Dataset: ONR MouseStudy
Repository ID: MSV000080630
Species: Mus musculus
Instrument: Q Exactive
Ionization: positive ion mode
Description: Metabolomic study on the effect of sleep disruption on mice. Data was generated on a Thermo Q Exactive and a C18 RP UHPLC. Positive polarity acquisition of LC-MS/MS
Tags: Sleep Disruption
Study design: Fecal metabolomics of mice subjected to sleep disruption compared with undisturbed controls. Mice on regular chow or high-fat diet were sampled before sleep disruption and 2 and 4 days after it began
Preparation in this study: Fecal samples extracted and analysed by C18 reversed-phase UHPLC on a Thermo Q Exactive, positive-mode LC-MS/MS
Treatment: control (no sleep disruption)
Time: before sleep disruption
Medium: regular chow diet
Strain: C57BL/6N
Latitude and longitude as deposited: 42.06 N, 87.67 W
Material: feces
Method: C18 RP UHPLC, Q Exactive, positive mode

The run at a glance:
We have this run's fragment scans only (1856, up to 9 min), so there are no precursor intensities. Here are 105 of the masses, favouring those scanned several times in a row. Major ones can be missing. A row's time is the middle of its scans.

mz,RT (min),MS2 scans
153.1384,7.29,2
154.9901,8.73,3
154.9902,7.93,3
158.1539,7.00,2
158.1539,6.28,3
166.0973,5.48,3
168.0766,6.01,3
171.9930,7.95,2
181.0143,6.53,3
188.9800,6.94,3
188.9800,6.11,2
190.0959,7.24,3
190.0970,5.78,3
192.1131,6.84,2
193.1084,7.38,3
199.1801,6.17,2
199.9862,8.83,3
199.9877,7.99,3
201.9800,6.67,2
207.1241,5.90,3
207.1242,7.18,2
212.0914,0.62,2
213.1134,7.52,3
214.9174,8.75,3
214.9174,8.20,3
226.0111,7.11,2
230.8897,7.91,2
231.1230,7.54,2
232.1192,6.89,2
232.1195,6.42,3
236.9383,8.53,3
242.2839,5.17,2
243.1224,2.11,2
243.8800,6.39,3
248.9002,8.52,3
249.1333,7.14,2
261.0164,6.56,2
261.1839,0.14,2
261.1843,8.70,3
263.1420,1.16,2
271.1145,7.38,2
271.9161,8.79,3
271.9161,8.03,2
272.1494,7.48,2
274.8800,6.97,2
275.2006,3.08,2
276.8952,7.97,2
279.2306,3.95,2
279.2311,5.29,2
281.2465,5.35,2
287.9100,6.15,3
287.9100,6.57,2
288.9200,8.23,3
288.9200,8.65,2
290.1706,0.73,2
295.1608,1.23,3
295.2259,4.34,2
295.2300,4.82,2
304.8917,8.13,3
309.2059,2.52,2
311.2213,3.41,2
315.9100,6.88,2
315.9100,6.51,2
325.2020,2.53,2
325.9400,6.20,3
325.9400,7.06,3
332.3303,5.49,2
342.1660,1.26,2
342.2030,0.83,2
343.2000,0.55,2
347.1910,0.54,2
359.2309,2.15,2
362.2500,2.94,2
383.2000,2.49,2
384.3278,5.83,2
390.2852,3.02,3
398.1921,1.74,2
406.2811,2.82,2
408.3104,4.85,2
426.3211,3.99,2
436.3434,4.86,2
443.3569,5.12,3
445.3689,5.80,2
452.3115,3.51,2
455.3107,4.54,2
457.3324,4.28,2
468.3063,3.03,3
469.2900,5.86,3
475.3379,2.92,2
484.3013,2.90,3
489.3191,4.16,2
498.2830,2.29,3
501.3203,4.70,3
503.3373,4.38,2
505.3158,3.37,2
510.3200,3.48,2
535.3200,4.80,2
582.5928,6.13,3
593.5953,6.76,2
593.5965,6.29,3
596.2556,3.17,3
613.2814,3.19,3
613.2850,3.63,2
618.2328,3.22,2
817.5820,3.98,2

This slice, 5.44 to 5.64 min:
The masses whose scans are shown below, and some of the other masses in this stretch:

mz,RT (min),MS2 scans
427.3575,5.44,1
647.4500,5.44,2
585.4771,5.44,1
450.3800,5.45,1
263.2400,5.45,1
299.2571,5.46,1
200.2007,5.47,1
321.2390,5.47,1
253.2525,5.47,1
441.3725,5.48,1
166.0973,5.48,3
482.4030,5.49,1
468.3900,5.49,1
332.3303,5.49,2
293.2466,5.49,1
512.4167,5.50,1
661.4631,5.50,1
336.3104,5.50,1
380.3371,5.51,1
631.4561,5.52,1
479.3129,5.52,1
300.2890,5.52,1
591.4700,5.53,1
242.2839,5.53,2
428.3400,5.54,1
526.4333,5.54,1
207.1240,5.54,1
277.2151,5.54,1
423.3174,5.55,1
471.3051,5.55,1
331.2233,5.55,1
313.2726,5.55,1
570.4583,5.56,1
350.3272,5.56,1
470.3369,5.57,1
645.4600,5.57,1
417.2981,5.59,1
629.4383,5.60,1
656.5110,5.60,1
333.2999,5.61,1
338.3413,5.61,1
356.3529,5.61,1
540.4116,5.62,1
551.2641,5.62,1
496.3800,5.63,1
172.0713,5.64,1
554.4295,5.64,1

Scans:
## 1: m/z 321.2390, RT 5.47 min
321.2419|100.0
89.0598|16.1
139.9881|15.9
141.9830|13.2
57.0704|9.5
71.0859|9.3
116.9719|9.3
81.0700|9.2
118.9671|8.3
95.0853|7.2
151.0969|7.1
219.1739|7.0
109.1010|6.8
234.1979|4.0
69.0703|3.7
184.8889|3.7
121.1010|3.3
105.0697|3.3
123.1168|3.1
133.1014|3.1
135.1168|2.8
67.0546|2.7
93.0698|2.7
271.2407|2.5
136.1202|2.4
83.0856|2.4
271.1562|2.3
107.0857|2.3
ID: Ion formula C18H34NaO3+; adduct and structure open. Another ion of the same compound would help confirm this. Estimated probability 0.97.
Assigned peaks: 57.0704 C4H9+; 67.0546 C5H7+; 69.0703 C5H9+; 71.0859 C5H11+; 81.0700 C6H9+; 83.0856 C6H11+; 93.0698 C7H9+; 95.0853 C7H11+; 105.0697 C8H9+; 107.0857 C8H11+; 109.1010 C8H13+; 123.1168 C9H15+; 133.1014 C10H13+; 135.1168 C10H15+; 219.1739 C15H23O+; 234.1979 C16H26O+•; 321.2419 C18H34NaO3+ precursor

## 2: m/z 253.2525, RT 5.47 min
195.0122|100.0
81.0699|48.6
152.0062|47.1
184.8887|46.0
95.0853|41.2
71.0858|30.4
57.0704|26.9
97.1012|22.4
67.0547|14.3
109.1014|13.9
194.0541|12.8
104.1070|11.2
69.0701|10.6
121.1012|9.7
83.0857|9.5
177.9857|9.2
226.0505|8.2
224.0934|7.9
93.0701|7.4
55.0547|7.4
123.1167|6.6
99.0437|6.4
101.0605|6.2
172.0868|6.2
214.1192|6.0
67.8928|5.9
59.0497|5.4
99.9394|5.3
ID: Ion formula C17H33O+; adduct and structure open. A better scan would help confirm this.

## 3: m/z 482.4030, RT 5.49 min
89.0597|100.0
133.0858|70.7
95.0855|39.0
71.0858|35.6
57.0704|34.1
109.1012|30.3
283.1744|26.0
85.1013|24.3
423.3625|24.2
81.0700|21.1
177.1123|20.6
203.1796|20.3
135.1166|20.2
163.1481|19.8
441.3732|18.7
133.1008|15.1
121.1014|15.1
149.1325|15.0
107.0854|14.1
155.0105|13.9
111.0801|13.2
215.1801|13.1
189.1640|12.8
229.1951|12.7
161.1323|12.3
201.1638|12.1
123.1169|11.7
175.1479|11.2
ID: Ion C25H56NO7+, likely [M+NH4]+ of C25H52O7; structure open. A better scan would help confirm this. Estimated probability 0.92.
Assigned peaks: 57.0704 C4H9+; 71.0858 C5H11+; 81.0700 C6H9+; 85.1013 C6H13+; 95.0855 C7H11+; 107.0854 C8H11+; 109.1012 C8H13+; 111.0801 C7H11O+; 123.1169 C9H15+; 133.1008 C10H13+; 135.1166 C10H15+; 149.1325 C11H17+; 161.1323 C12H17+; 163.1481 C12H19+; 175.1479 C13H19+; 189.1640 C14H21+; 201.1638 C15H21+; 203.1796 C15H23+; 215.1801 C16H23+; 229.1951 C17H25+; 283.1744 C12H27O7+

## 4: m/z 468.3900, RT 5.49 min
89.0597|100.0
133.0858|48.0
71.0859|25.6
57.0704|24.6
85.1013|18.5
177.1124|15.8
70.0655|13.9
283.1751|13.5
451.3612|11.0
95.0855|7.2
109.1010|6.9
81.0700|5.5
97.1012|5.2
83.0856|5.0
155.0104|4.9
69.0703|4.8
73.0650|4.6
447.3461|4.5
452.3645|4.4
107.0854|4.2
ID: [M+NH4]+ of C24H50O7; a weak lead is Hexaethylene glycol monododecyl ether, CCCCCCCCCCCCOCCOCCOCCOCCOCCOCCO or something close to it. Estimated probability 0.55. Likely class: Organooxygen compounds.
Assigned peaks: 57.0704 C4H9+; 69.0703 C5H9+; 71.0859 C5H11+; 73.0650 C4H9O+; 81.0700 C6H9+; 83.0856 C6H11+; 85.1013 C6H13+; 95.0855 C7H11+; 97.1012 C7H13+; 107.0854 C8H11+; 109.1010 C8H13+; 283.1751 C12H27O7+; 451.3612 C24H51O7+

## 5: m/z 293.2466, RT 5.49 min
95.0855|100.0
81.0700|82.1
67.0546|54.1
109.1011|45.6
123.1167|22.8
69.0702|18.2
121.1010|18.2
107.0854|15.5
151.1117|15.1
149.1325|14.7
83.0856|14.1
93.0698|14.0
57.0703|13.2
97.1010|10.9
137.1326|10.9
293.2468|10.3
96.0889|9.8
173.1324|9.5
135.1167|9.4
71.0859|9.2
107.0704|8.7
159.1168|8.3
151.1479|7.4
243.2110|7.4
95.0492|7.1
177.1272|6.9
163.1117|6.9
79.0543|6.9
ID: A weak lead: FA 18:3 methyl ester, C19H32O2, [M+H]+. Estimated probability 0.58.
Assigned peaks: 57.0703 C4H9+; 67.0546 C5H7+; 69.0702 C5H9+; 71.0859 C5H11+; 79.0543 C6H7+; 81.0700 C6H9+; 83.0856 C6H11+; 93.0698 C7H9+; 95.0492 C6H7O+; 95.0855 C7H11+; 97.1010 C7H13+; 107.0854 C8H11+; 109.1011 C8H13+; 123.1167 C9H15+; 135.1167 C10H15+; 137.1326 C10H17+; 149.1325 C11H17+; 151.1117 C10H15O+; 151.1479 C11H19+; 159.1168 C12H15+; 163.1117 C11H15O+; 177.1272 C12H17O+; 243.2110 C18H27+; 293.2468 C19H33O2+ precursor

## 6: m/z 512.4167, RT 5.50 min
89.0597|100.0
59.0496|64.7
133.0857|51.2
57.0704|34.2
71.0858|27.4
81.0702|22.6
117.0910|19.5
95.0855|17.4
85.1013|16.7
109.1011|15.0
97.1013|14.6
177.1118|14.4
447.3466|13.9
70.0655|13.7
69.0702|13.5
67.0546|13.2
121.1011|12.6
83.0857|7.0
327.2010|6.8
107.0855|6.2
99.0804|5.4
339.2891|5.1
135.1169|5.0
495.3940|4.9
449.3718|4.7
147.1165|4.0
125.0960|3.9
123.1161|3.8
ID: Ion C26H58NO8+, likely [M+NH4]+ of C26H54O8; structure open. Estimated probability 0.75. Likely class: Organooxygen compounds.
Assigned peaks: 57.0704 C4H9+; 59.0496 C3H7O+; 67.0546 C5H7+; 69.0702 C5H9+; 71.0858 C5H11+; 81.0702 C6H9+; 83.0857 C6H11+; 85.1013 C6H13+; 89.0597 C4H9O2+; 95.0855 C7H11+; 97.1013 C7H13+; 99.0804 C6H11O+; 107.0855 C8H11+; 109.1011 C8H13+; 117.0910 C6H13O2+; 133.0857 C6H13O3+; 135.1169 C10H15+; 147.1165 C11H15+; 177.1118 C8H17O4+; 327.2010 C14H31O8+
Possible structures for C26H54O8 [M+NH4]+ (probability): Dodecylheptaglycol, CCCCCCCCCCCCOCCOCCOCCOCCOCCOCCOCCO, p=0.47; CCCCCCCCCCC(C)OCCOCCOCCOCCOCCOCCOCCO (in silico), p=0.03; other, p=0.50

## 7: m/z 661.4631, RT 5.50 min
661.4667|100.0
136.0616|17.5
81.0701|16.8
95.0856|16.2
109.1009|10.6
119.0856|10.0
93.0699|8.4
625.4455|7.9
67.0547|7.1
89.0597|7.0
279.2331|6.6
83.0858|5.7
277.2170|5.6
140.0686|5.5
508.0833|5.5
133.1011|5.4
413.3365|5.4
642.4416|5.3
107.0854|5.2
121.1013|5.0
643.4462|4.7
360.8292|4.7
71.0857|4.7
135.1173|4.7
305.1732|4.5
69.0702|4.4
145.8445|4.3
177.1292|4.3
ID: Ion formula probably C37H66NaO8+. Another ion of the same compound would help confirm this. Estimated probability 0.61.
Assigned peaks: 67.0547 C5H7+; 69.0702 C5H9+; 71.0857 C5H11+; 81.0701 C6H9+; 83.0858 C6H11+; 93.0699 C7H9+; 95.0856 C7H11+; 107.0854 C8H11+; 109.1009 C8H13+; 119.0856 C9H11+; 133.1011 C10H13+; 135.1173 C10H15+; 277.2170 C18H29O2+; 279.2331 C18H31O2+; 413.3365 C26H46NaO2+; 661.4667 C37H66NaO8+ precursor

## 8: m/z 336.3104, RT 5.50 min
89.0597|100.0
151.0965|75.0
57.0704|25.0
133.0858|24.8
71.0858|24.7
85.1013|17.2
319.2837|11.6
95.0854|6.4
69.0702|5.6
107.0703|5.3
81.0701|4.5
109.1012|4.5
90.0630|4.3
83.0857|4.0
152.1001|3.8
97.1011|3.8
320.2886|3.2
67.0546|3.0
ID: [M+NH4]+ of C18H38O4; probably Triethylene Glycol Monododecyl Ether, CCCCCCCCCCCCOCCOCCOCCO or a near isomer. Estimated probability 0.79.
Assigned peaks: 57.0704 C4H9+; 69.0702 C5H9+; 71.0858 C5H11+; 81.0701 C6H9+; 83.0857 C6H11+; 85.1013 C6H13+; 95.0854 C7H11+; 107.0703 C4H11O3+; 109.1012 C8H13+; 151.0965 C6H15O4+; 319.2837 C18H39O4+

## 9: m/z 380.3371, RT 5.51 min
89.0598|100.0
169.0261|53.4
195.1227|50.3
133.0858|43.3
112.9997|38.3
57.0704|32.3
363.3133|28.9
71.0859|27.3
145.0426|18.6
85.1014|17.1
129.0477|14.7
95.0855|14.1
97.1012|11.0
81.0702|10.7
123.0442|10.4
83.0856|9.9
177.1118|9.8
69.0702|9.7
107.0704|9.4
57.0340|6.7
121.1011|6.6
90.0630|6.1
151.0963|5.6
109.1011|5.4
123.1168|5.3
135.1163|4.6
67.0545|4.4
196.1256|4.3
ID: [M+NH4]+ of C20H42O5; probably 3,6,9,12-Tetraoxatetracosan-1-ol, CCCCCCCCCCCCOCCOCCOCCOCCO or a near isomer. Estimated probability 0.76. Likely class: Organooxygen compounds. A better scan would help confirm this.
Assigned peaks: 57.0340 C3H5O+; 57.0704 C4H9+; 67.0545 C5H7+; 69.0702 C5H9+; 71.0859 C5H11+; 81.0702 C6H9+; 83.0856 C6H11+; 85.1014 C6H13+; 95.0855 C7H11+; 97.1012 C7H13+; 107.0704 C4H11O3+; 109.1011 C8H13+; 123.1168 C9H15+; 135.1163 C10H15+; 151.0963 C6H15O4+; 195.1227 C8H19O5+

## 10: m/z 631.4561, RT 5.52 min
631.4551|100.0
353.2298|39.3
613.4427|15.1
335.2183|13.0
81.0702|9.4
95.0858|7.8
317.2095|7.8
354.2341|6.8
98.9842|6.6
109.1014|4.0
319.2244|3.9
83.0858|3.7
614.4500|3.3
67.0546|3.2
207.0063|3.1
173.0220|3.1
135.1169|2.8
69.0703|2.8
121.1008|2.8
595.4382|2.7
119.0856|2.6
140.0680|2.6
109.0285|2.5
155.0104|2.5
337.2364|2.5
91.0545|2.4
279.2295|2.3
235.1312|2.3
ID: Ion formula probably C36H64NaO7+. A better scan would help confirm this. Estimated probability 0.74.
Assigned peaks: 67.0546 C5H7+; 69.0703 C5H9+; 81.0702 C6H9+; 83.0858 C6H11+; 91.0545 C7H7+; 95.0858 C7H11+; 109.0285 C6H5O2+; 109.1014 C8H13+; 119.0856 C9H11+; 135.1169 C10H15+; 173.0220 C8H6NaO3+; 279.2295 C16H32NaO2+; 335.2183 C18H32NaO4+; 613.4427 C36H62NaO6+; 631.4551 C36H64NaO7+ precursor

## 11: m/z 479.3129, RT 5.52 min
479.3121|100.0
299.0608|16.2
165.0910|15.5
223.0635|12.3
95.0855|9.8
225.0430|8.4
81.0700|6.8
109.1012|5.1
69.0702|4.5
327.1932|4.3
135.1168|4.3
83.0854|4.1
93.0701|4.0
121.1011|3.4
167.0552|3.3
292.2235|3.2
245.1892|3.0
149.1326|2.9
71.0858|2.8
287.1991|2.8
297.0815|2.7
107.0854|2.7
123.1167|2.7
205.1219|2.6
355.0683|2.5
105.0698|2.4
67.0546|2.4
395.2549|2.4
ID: Low-mass fragments fit 149.1326 C11H17+, 135.1168 C10H15+, 123.1167 C9H15+, 109.1012 C8H13+, 107.0854 C8H11+, 105.0698 C8H9+, 95.0855 C7H11+, 93.0701 C7H9+, 83.0854 C6H11+, 81.0700 C6H9+, 71.0858 C5H11+, 69.0702 C5H9+, 67.0546 C5H7+. Formula: undetermined. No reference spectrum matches.

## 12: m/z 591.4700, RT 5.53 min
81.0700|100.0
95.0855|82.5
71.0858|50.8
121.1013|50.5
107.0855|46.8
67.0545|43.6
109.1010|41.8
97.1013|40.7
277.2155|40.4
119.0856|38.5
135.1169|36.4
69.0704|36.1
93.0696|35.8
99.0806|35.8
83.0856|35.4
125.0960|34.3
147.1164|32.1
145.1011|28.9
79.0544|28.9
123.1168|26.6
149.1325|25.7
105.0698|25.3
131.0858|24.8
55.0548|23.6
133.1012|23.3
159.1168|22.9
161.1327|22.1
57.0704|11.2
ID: Low-mass fragments fit 161.1327 C12H17+, 159.1168 C12H15+, 149.1325 C11H17+, 147.1164 C11H15+, 145.1011 C11H13+, 135.1169 C10H15+, 133.1012 C10H13+, 131.0858 C10H11+, 123.1168 C9H15+, 119.0856 C9H11+, 109.1010 C8H13+, 107.0855 C8H11+, 105.0698 C8H9+, 97.1013 C7H13+, 95.0855 C7H11+, 93.0696 C7H9+, 83.0856 C6H11+, 81.0700 C6H9+, 79.0544 C6H7+, 71.0858 C5H11+, 69.0704 C5H9+, 67.0545 C5H7+, 57.0704 C4H9+, 55.0548 C4H7+. Tentative formulas, best first: C33H68O6P+, score 0.13; C35H63N2O5+, score 0.10. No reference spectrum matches.

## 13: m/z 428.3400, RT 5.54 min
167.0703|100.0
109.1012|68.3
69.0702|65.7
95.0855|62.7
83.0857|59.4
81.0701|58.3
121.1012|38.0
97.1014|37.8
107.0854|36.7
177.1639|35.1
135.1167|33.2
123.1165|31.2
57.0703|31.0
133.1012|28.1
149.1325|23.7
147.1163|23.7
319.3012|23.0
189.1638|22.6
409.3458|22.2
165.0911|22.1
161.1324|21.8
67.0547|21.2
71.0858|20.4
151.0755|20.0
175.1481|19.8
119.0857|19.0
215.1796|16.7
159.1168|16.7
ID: Ion formula probably C24H46NO5+.
Assigned peaks: 57.0703 C4H9+; 67.0547 C5H7+; 69.0702 C5H9+; 71.0858 C5H11+; 81.0701 C6H9+; 83.0857 C6H11+; 95.0855 C7H11+; 97.1014 C7H13+; 107.0854 C8H11+; 109.1012 C8H13+; 119.0857 C9H11+; 123.1165 C9H15+; 133.1012 C10H13+; 135.1167 C10H15+; 147.1163 C11H15+; 149.1325 C11H17+; 151.0755 C9H11O2+; 159.1168 C12H15+; 161.1324 C12H17+; 165.0911 C10H13O2+; 167.0703 C9H11O3+; 175.1481 C13H19+; 177.1639 C13H21+; 189.1638 C14H21+; 215.1796 C16H23+; 319.3012 C22H39O+

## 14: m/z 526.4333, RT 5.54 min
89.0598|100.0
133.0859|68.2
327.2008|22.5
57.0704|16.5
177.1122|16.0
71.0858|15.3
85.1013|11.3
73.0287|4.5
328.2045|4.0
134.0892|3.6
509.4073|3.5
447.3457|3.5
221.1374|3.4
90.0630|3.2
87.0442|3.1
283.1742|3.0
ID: [M+NH4]+ of C27H56O8; a weak lead is CCCCCCCCCCCCCOCCOCCOCCOCCOCCOCCOCCO or something close to it. Estimated probability 0.69. Likely class: Organooxygen compounds.
Assigned peaks: 57.0704 C4H9+; 71.0858 C5H11+; 73.0287 C3H5O2+; 85.1013 C6H13+; 327.2008 C14H31O8+

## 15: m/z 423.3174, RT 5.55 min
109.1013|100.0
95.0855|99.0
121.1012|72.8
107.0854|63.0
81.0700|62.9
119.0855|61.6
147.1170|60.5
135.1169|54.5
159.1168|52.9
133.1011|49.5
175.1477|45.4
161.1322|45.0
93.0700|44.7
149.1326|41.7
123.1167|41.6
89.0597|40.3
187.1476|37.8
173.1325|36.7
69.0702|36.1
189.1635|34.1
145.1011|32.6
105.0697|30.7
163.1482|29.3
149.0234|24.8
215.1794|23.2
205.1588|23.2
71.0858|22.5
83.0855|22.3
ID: Low-mass fragments fit 173.1325 C13H17+, 163.1482 C12H19+, 161.1322 C12H17+, 159.1168 C12H15+, 149.1326 C11H17+, 147.1170 C11H15+, 145.1011 C11H13+, 135.1169 C10H15+, 133.1011 C10H13+, 123.1167 C9H15+, 119.0855 C9H11+, 109.1013 C8H13+, 107.0854 C8H11+, 105.0697 C8H9+, 95.0855 C7H11+, 93.0700 C7H9+, 89.0597 C4H9O2+, 83.0855 C6H11+, 81.0700 C6H9+, 71.0858 C5H11+, 69.0702 C5H9+. Formula: undetermined. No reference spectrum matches.

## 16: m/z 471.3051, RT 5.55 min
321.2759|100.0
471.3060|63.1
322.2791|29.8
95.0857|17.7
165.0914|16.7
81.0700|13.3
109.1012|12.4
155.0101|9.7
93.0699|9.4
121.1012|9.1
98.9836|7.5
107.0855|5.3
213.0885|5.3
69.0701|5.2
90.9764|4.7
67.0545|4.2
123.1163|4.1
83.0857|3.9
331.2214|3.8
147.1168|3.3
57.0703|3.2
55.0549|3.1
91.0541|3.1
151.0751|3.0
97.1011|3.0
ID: Ion formula probably C22H48O8P+. This spectrum alone may not be enough to confirm it.

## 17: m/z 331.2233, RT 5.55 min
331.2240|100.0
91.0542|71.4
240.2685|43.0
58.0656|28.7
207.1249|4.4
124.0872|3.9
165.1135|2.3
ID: Ion formula C19H32NaO3+; adduct and structure open. Another ion of the same compound would help confirm this.

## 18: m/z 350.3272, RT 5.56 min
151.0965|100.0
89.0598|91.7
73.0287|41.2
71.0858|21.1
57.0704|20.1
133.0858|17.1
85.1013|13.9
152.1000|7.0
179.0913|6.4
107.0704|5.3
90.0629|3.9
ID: [M+NH4]+ of C19H40O4; a weak lead is 2-[2-(2-tridecoxyethoxy)ethoxy]ethanol, CCCCCCCCCCCCCOCCOCCOCCO or something close to it. Estimated probability 0.64.
Assigned peaks: 57.0704 C4H9+; 71.0858 C5H11+; 73.0287 C3H5O2+; 85.1013 C6H13+; 107.0704 C4H11O3+; 151.0965 C6H15O4+

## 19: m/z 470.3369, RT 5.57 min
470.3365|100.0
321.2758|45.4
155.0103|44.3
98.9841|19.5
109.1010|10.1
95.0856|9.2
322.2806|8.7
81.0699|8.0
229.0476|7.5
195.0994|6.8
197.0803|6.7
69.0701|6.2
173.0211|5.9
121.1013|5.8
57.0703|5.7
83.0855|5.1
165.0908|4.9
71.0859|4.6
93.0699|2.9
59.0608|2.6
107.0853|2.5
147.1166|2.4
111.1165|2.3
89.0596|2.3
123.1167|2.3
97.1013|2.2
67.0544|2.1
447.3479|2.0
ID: Low-mass fragments fit 147.1166 C11H15+, 123.1167 C9H15+, 111.1165 C8H15+, 109.1010 C8H13+, 107.0853 C8H11+, 95.0856 C7H11+, 93.0699 C7H9+, 89.0596 C4H9O2+, 83.0855 C6H11+, 81.0699 C6H9+, 71.0859 C5H11+, 69.0701 C5H9+, 59.0608 C2H7N2+, 57.0703 C4H9+. Formula: undetermined. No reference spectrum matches.

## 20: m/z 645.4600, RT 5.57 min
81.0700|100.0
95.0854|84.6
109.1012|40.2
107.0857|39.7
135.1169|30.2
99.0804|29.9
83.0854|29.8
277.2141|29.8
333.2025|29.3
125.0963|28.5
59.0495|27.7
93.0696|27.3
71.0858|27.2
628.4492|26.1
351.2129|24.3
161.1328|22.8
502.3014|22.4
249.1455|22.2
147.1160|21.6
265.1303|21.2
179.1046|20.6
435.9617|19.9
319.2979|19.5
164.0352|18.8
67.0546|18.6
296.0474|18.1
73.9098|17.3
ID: Low-mass fragments fit 161.1328 C12H17+, 135.1169 C10H15+, 109.1012 C8H13+, 107.0857 C8H11+, 95.0854 C7H11+, 93.0696 C7H9+, 83.0854 C6H11+, 81.0700 C6H9+, 71.0858 C5H11+, 67.0546 C5H7+, 59.0495 C3H7O+. Formula: undetermined. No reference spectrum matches.

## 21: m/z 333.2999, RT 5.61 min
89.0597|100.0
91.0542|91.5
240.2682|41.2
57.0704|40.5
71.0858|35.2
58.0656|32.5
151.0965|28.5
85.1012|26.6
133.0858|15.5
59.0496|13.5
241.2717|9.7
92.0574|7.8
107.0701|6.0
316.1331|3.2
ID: Comes out with scan 18, and the two masses fit one molecule, C19H40O4, as [M+NH4]+ there and [M+H]+ here. [M+H]+ of C19H40O4; a weak lead is 2-[2-(2-tridecoxyethoxy)ethoxy]ethanol, CCCCCCCCCCCCCOCCOCCOCCO or something close to it. Estimated probability 0.56. Likely class: Organooxygen compounds.
Assigned peaks: 57.0704 C4H9+; 59.0496 C3H7O+; 71.0858 C5H11+; 85.1012 C6H13+; 91.0542 C7H7+; 107.0701 C4H11O3+; 151.0965 C6H15O4+

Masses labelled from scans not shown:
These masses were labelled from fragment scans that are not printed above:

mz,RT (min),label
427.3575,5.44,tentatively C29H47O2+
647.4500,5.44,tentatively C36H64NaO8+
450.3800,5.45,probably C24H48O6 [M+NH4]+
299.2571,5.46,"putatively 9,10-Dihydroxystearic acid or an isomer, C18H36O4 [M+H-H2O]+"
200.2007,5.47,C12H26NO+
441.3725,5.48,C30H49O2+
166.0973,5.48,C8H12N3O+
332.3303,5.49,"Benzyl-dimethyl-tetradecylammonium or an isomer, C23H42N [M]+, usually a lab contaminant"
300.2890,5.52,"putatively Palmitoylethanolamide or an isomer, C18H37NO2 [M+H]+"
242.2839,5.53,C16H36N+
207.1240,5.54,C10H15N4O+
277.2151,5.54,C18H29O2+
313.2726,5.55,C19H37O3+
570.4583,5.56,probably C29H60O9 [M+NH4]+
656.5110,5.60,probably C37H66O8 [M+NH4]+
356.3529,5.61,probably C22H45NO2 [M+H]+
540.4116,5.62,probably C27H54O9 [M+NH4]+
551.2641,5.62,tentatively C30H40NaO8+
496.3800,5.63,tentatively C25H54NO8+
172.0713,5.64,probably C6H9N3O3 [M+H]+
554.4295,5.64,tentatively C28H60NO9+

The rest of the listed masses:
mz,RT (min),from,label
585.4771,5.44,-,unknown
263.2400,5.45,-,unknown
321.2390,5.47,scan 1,probably C18H34NaO3+
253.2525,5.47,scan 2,probably C17H33O+
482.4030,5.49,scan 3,probably C25H52O7 [M+NH4]+
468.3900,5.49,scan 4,"tentatively Hexaethylene glycol monododecyl ether or an isomer, C24H50O7 [M+NH4]+, usually a lab contaminant"
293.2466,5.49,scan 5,"tentatively FA 18:3 methyl ester, C19H32O2 [M+H]+"
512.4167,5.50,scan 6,probably C26H54O8 [M+NH4]+
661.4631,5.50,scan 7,tentatively C37H66NaO8+
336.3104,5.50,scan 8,"likely Triethylene Glycol Monododecyl Ether or an isomer, C18H38O4 [M+NH4]+, usually a lab contaminant"
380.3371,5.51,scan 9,"likely 3,6,9,12-Tetraoxatetracosan-1-ol or an isomer, C20H42O5 [M+NH4]+, usually a lab contaminant"
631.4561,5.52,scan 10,tentatively C36H64NaO7+
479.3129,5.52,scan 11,unknown
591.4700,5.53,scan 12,unknown
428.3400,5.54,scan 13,tentatively C24H46NO5+
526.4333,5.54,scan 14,"tentatively CCCCCCCCCCCCCOCCOCCOCCOCCOCCOCCOCCO or an isomer, C27H56O8 [M+NH4]+, usually a lab contaminant"
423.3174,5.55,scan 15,unknown
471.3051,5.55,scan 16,tentatively C22H48O8P+
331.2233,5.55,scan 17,probably C19H32NaO3+
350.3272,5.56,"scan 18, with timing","probably [M+NH4]+ of the molecule that gives 333.2999 (tentatively 2-[2-(2-tridecoxyethoxy)ethoxy]ethanol or an isomer), usually a lab contaminant"
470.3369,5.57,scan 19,unknown
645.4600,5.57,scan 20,unknown
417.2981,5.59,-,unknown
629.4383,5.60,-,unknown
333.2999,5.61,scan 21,"tentatively 2-[2-(2-tridecoxyethoxy)ethoxy]ethanol or an isomer, C19H40O4 [M+H]+, usually a lab contaminant"
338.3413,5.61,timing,probably [M+H-H2O]+ of the molecule that gives 356.3529 (C22H45NO2)

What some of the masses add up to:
- At 5.61 min, 2 masses probably come from one molecule, tentatively 2-[2-(2-tridecoxyethoxy)ethoxy]ethanol or an isomer (C19H40O4), usually a lab contaminant: 333.2999 [M+H]+ and 350.3272 [M+NH4]+.
- At 5.61 min, 2 masses probably come from one molecule, C22H45NO2: 356.3529 [M+H]+ and 338.3413 [M+H-H2O]+.